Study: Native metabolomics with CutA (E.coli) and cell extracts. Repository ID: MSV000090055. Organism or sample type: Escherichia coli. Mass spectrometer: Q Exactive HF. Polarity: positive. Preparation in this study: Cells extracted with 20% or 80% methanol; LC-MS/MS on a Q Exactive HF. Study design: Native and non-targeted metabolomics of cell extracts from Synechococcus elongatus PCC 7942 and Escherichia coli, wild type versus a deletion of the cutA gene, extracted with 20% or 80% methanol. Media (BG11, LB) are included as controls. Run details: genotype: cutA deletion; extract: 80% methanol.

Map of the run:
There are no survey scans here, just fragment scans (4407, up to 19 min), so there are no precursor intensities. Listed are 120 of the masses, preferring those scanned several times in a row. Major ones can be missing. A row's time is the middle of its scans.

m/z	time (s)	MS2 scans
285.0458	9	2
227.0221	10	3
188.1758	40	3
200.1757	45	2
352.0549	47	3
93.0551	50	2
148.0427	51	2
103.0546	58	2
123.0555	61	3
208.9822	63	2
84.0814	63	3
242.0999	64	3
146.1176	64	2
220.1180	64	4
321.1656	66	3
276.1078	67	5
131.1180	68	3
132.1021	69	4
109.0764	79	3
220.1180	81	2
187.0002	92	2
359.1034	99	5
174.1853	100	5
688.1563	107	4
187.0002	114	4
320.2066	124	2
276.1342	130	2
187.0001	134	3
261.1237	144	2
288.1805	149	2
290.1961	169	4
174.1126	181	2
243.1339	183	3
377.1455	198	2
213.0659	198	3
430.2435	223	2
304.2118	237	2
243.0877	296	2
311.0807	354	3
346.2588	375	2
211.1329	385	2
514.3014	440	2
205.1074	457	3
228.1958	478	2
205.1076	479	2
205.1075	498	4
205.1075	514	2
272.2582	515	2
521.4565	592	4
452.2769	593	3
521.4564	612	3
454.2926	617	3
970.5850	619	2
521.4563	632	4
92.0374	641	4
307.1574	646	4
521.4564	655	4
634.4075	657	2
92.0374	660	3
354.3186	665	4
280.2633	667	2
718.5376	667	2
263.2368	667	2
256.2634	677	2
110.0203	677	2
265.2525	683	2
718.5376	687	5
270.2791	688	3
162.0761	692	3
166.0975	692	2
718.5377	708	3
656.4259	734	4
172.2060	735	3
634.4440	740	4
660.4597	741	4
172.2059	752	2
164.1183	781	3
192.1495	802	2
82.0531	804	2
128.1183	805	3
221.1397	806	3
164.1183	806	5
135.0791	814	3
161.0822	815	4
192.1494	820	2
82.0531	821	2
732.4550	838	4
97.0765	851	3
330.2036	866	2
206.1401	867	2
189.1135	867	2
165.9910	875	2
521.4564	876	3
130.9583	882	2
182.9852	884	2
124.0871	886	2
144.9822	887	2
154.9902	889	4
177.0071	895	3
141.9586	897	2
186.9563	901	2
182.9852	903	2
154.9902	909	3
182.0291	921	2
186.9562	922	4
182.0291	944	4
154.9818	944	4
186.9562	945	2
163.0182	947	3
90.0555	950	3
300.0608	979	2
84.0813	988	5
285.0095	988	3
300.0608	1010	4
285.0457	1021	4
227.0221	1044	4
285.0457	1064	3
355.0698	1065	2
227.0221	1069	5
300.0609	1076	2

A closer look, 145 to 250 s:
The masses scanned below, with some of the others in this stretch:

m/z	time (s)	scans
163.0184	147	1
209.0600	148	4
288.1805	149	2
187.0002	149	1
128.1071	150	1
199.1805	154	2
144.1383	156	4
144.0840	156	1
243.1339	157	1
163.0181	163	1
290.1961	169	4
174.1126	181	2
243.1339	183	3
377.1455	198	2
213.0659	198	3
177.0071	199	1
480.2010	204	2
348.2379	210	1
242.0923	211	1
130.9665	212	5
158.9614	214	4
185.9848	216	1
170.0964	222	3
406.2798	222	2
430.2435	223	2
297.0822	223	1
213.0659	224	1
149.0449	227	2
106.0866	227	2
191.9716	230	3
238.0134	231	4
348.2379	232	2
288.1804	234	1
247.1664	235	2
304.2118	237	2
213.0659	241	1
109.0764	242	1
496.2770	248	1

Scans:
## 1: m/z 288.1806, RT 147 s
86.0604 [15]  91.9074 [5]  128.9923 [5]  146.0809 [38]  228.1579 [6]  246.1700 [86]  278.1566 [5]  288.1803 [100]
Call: Precursor loses C2H2O to 246.1700. Fragments with one fitting formula: 86.0604 C4H8NO+. Formula: undetermined. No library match.

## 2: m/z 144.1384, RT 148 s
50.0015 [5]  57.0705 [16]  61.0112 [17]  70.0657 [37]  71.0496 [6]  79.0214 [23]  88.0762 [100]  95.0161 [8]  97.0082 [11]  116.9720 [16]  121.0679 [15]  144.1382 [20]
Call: C8H18NO+; most likely C8H17NO as [M+H]+. No structure assigned.
Assigned peaks:
  57.0705: C4H9+
  70.0657: C4H8N+
  71.0496: C4H7O+
  88.0762: C4H10NO+
  144.1382: precursor

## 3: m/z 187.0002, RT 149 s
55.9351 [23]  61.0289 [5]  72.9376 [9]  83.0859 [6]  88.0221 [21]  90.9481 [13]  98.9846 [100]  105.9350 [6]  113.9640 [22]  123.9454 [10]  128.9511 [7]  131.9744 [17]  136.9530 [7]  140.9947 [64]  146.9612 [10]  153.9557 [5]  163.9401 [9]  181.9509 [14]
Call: C3H8O7P+; most likely C3H7O7P as [M+H]+. No structure assigned.
Assigned peaks:
  61.0289: C2H5O2+
  98.9846: H4O4P+
  140.9947: C2H6O5P+
Candidates for C3H7O7P [M+H]+, with the chance of each:
  3-phosphoglyceric acid, O=C(O)C(O)COP(=O)(O)O (0.42)
  2-phosphoglyceric acid, O=C(O)C(CO)OP(=O)(O)O (0.12)
  not listed (0.46)

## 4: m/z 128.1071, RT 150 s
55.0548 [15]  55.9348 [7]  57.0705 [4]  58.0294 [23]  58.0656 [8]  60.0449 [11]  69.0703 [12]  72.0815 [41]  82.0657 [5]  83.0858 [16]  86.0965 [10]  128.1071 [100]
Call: Ion formula C7H14NO+; adduct and structure open.
Assigned peaks:
  55.0548: C4H7+
  57.0705: C4H9+
  58.0294: C2H4NO+
  58.0656: C3H8N+
  60.0449: C2H6NO+
  69.0703: C5H9+
  72.0815: C4H10N+
  82.0657: C5H8N+
  83.0858: C6H11+
  86.0965: C5H12N+
  128.1071: precursor

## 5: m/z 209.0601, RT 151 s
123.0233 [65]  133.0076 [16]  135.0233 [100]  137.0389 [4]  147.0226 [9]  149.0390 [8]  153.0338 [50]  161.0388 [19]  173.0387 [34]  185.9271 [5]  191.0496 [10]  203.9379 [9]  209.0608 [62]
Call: Formula only (level 4): ion C14H9O2+; adduct uncertain.

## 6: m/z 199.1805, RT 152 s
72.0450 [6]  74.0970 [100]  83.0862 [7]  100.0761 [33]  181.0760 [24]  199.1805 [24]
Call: C11H23N2O+; most likely C11H22N2O as [M+H]+. No structure assigned.
Assigned peaks:
  72.0450: C3H6NO+
  74.0970: C4H12N+
  83.0862: C6H11+
  100.0761: C5H10NO+
  199.1805: precursor
Candidates for C11H22N2O [M+H]+, with the chance of each:
  3-cyclohexyl-1,1-diethylurea, CCN(CC)C(=O)NC1CCCCC1 (0.20)
  not listed (0.80)

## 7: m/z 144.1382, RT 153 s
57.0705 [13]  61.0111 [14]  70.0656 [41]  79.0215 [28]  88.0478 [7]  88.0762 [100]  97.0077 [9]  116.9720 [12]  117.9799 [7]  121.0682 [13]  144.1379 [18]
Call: C8H18NO+; most likely C8H17NO as [M+H]+. No structure assigned.
Assigned peaks:
  57.0705: C4H9+
  70.0656: C4H8N+
  88.0762: C4H10NO+
  144.1379: precursor

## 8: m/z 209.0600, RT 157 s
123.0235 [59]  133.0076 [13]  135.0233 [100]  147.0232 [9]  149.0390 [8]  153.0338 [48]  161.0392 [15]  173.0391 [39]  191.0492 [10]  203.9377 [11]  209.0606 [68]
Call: The ion is best explained as C14H9O2+.

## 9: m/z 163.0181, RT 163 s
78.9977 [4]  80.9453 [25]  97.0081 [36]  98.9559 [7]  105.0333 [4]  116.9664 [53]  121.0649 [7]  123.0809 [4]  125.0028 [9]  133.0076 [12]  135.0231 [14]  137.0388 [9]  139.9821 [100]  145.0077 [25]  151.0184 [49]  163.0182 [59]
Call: Precursor loses H2O to 145.0077, CO to 135.0231, CH2O to 133.0076. Formula: undetermined. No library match.

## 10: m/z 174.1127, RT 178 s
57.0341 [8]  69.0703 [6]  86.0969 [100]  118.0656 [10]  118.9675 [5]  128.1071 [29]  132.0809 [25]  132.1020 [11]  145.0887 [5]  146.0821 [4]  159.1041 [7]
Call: [M+H]+ of C8H15NO3; a weak lead is N-acetyl-l-leucine, CC(=O)NC(CC(C)C)C(=O)O or something close to it.
Assigned peaks:
  57.0341: C3H5O+
  69.0703: C5H9+
  86.0969: C5H12N+
  128.1071: C7H14NO+
  132.1020: C6H14NO2+
  146.0821: C6H12NO3+

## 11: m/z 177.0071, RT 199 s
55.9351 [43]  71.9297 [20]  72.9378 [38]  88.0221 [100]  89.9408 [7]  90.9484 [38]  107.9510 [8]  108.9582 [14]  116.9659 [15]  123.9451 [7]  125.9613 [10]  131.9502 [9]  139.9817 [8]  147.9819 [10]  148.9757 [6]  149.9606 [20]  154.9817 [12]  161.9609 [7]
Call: Likely inorganic or metal-containing ion.

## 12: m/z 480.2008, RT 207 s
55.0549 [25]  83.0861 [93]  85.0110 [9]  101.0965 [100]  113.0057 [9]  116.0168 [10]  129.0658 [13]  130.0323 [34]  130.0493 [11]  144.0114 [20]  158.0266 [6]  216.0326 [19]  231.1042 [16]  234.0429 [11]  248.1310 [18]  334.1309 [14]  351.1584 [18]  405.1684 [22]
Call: Precursor loses C5H7NO3 to 351.1584. Fragments with one fitting formula: 129.0658 C5H9N2O2+, 101.0965 C6H13O+, 83.0861 C6H11+. Formula: undetermined. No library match.

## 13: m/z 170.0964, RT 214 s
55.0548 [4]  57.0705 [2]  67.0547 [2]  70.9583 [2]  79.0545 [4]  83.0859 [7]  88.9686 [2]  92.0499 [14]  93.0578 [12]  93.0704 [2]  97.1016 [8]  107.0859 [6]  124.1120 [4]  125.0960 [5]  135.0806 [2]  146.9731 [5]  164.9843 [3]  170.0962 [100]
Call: Ion formula C12H12N+; adduct and structure open.

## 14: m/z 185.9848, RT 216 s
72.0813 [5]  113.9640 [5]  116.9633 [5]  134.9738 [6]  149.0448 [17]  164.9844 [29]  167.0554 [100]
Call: Likely inorganic or metal-containing ion.

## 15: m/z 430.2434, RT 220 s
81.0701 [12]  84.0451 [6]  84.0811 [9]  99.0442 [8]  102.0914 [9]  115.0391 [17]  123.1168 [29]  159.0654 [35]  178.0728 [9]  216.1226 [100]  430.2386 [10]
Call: Tentatively COC(=O)CCC(=O)OCCN1C(C)(C)CC(OC(=O)CCC(=O)OC)CC1(C)C (C21H35NO8, [M+H]+). Class: Carboxylic acids and derivatives.
Assigned peaks:
  81.0701: C6H9+
  84.0451: C4H6NO+
  84.0811: C5H10N+
  99.0442: C5H7O2+
  102.0914: C5H12NO+
  115.0391: C5H7O3+
  123.1168: C9H15+
  159.0654: C7H11O4+
  216.1226: C10H18NO4+
Candidates for C21H35NO8 [M+H]+, with the chance of each:
  COC(=O)CCC(=O)OCCN1C(C)(C)CC(OC(=O)CCC(=O)OC)CC1(C)C (0.66)
  not listed (0.34)

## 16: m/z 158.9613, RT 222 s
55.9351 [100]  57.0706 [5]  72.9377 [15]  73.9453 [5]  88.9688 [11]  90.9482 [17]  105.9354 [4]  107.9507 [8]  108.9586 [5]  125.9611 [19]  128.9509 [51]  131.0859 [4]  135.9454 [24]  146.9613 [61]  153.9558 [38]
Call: Likely salt cluster ion.

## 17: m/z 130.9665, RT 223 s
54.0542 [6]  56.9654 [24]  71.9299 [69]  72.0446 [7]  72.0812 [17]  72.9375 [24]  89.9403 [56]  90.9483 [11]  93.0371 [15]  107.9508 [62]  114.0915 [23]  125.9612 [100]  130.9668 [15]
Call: Likely inorganic or metal-containing ion.

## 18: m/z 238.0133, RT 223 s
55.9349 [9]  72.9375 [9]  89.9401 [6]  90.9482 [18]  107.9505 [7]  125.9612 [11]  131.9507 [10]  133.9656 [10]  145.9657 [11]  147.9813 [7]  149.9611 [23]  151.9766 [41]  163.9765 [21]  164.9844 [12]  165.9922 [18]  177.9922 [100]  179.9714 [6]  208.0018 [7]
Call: Likely inorganic or metal-containing ion.

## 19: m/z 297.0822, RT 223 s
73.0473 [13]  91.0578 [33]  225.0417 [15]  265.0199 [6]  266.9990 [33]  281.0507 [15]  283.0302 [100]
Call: Likely iron adduct ion: FeC10H25O4S+.

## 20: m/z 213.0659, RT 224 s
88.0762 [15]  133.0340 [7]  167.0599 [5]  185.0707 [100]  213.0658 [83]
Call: C12H9N2O2+; most likely C12H8N2O2 as [M+H]+. No structure assigned.
Assigned peaks:
  167.0599: C11H7N2+
  185.0707: C11H9N2O+
  213.0658: precursor
Candidates for C12H8N2O2 [M+H]+, with the chance of each:
  9H-pyrido[3,4-b]indole-3-carboxylic acid, O=C(O)c1cc2c(cn1)[nH]c1ccccc12 (0.30)
  9H-beta-carboline-3-carboxylic acid, O=C(O)c1cc2c3ccccc3nc-2c[nH]1 (0.10)
  not listed (0.60)

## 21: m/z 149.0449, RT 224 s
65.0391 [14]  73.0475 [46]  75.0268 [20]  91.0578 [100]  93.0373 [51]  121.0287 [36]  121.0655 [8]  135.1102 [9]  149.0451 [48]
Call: Formula: undetermined. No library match.

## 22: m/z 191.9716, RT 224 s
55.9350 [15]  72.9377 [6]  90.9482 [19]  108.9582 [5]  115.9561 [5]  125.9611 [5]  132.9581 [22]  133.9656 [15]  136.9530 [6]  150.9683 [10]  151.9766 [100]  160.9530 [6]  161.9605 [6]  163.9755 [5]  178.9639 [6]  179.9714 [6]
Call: Likely inorganic or metal-containing ion.

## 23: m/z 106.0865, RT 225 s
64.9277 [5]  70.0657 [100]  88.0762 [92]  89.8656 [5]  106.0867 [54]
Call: Likely Diethanolamine, OCCNCCO (C4H11NO2, [M+H]+).
Assigned peaks:
  70.0657: C4H8N+
  88.0762: C4H10NO+
  106.0867: precursor
Candidates for C4H11NO2 [M+H]+, with the chance of each:
  Diethanolamine, OCCNCCO (0.87)
  not listed (0.13)

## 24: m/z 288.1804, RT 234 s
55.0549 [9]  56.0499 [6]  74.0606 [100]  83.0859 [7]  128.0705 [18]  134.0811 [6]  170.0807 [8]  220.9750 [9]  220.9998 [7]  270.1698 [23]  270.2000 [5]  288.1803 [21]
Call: C14H26NO5+; most likely C14H25NO5 as [M+H]+. No structure assigned.
Assigned peaks:
  55.0549: C4H7+
  56.0499: C3H6N+
  74.0606: C3H8NO+
  83.0859: C6H11+
  128.0705: C6H10NO2+
  134.0811: C5H12NO3+
  170.0807: C8H12NO3+
  270.1698: C14H24NO4+
  288.1803: precursor

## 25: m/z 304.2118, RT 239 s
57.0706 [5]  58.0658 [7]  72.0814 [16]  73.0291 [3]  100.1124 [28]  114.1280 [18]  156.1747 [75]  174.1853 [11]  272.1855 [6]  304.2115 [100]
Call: Ion formula probably C15H30NO5+.
Assigned peaks:
  57.0706: C4H9+
  58.0658: C3H8N+
  72.0814: C4H10N+
  73.0291: C3H5O2+
  100.1124: C6H14N+
  114.1280: C7H16N+
  156.1747: C10H22N+
  174.1853: C10H24NO+
  272.1855: C14H26NO4+
  304.2115: precursor

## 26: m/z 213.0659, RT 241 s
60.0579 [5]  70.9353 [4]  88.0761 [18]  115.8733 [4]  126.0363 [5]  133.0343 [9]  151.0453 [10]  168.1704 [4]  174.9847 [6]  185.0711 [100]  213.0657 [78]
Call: C12H9N2O2+; most likely C12H8N2O2 as [M+H]+. No structure assigned.
Assigned peaks:
  185.0711: C11H9N2O+
  213.0657: precursor

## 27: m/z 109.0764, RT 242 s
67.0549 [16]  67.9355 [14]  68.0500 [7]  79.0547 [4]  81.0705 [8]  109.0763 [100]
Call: Ion formula C6H9N2+; adduct and structure open.

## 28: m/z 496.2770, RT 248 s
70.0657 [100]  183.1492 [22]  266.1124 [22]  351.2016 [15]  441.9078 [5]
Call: C23H38N5O7+; most likely C23H37N5O7 as [M+H]+. No structure assigned.
Assigned peaks:
  70.0657: C4H8N+
  183.1492: C10H19N2O+
Candidates for C23H37N5O7 [M+H]+, with the chance of each:
  CCC(C)C(NC(=O)C1CCCN1C(=O)CNC(=O)C1CCC(=O)N1)C(=O)NC(C(=O)O)C(C)C (in silico) (0.08)
  CC(C)CC(NC(=O)C1CCCN1C(=O)CNC(=O)C1CCC(=O)N1)C(=O)NC(C(=O)O)C(C)C (in silico) (0.06)
  not listed (0.86)

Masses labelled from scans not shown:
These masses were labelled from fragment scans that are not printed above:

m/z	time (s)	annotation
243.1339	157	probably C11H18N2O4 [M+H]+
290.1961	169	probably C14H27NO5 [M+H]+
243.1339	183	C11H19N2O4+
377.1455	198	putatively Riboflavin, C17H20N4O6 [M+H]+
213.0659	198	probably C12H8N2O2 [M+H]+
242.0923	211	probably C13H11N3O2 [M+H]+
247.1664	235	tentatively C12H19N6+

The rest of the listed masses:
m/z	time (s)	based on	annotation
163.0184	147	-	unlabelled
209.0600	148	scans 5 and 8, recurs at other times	C14H9O2+ (perhaps background, or a peak's tail)
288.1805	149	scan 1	unlabelled
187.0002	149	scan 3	probably C3H7O7P [M+H]+
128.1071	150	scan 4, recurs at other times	C7H14NO+ (perhaps background, or a peak's tail)
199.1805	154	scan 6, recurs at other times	probably C11H22N2O [M+H]+ (perhaps background, or a peak's tail)
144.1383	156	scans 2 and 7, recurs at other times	probably C8H17NO [M+H]+ (perhaps background, or a peak's tail)
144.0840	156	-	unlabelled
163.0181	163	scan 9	unlabelled
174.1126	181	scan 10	tentatively N-acetyl-l-leucine or an isomer, C8H15NO3 [M+H]+
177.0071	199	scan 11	probably an inorganic or metal-containing ion
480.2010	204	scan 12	unlabelled
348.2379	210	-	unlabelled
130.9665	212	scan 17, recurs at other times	probably an inorganic or metal-containing ion (perhaps background, or a peak's tail)
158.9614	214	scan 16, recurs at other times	probably a salt cluster ion (perhaps background, or a peak's tail)
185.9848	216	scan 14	probably an inorganic or metal-containing ion
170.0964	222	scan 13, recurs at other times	probably C12H12N+ (perhaps background, or a peak's tail)
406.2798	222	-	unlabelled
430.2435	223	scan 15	tentatively COC(=O)CCC(=O)OCCN1C(C)(C)CC(OC(=O)CCC(=O)OC)CC1(C)C, C21H35NO8 [M+H]+, usually a lab contaminant
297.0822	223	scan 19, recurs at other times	probably an iron adduct ion (perhaps background, or a peak's tail)
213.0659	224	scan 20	probably C12H8N2O2 [M+H]+
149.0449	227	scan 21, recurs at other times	unlabelled (perhaps background, or a peak's tail)
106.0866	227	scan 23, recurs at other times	likely Diethanolamine, C4H11NO2 [M+H]+, usually a lab contaminant (perhaps background, or a peak's tail)
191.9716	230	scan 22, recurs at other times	probably an inorganic or metal-containing ion (perhaps background, or a peak's tail)
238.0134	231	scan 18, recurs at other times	probably an inorganic or metal-containing ion (perhaps background, or a peak's tail)
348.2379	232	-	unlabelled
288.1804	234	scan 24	probably C14H25NO5 [M+H]+
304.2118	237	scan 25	tentatively C15H30NO5+
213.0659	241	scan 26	probably C12H8N2O2 [M+H]+
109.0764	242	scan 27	probably C6H9N2+
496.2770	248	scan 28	probably C23H37N5O7 [M+H]+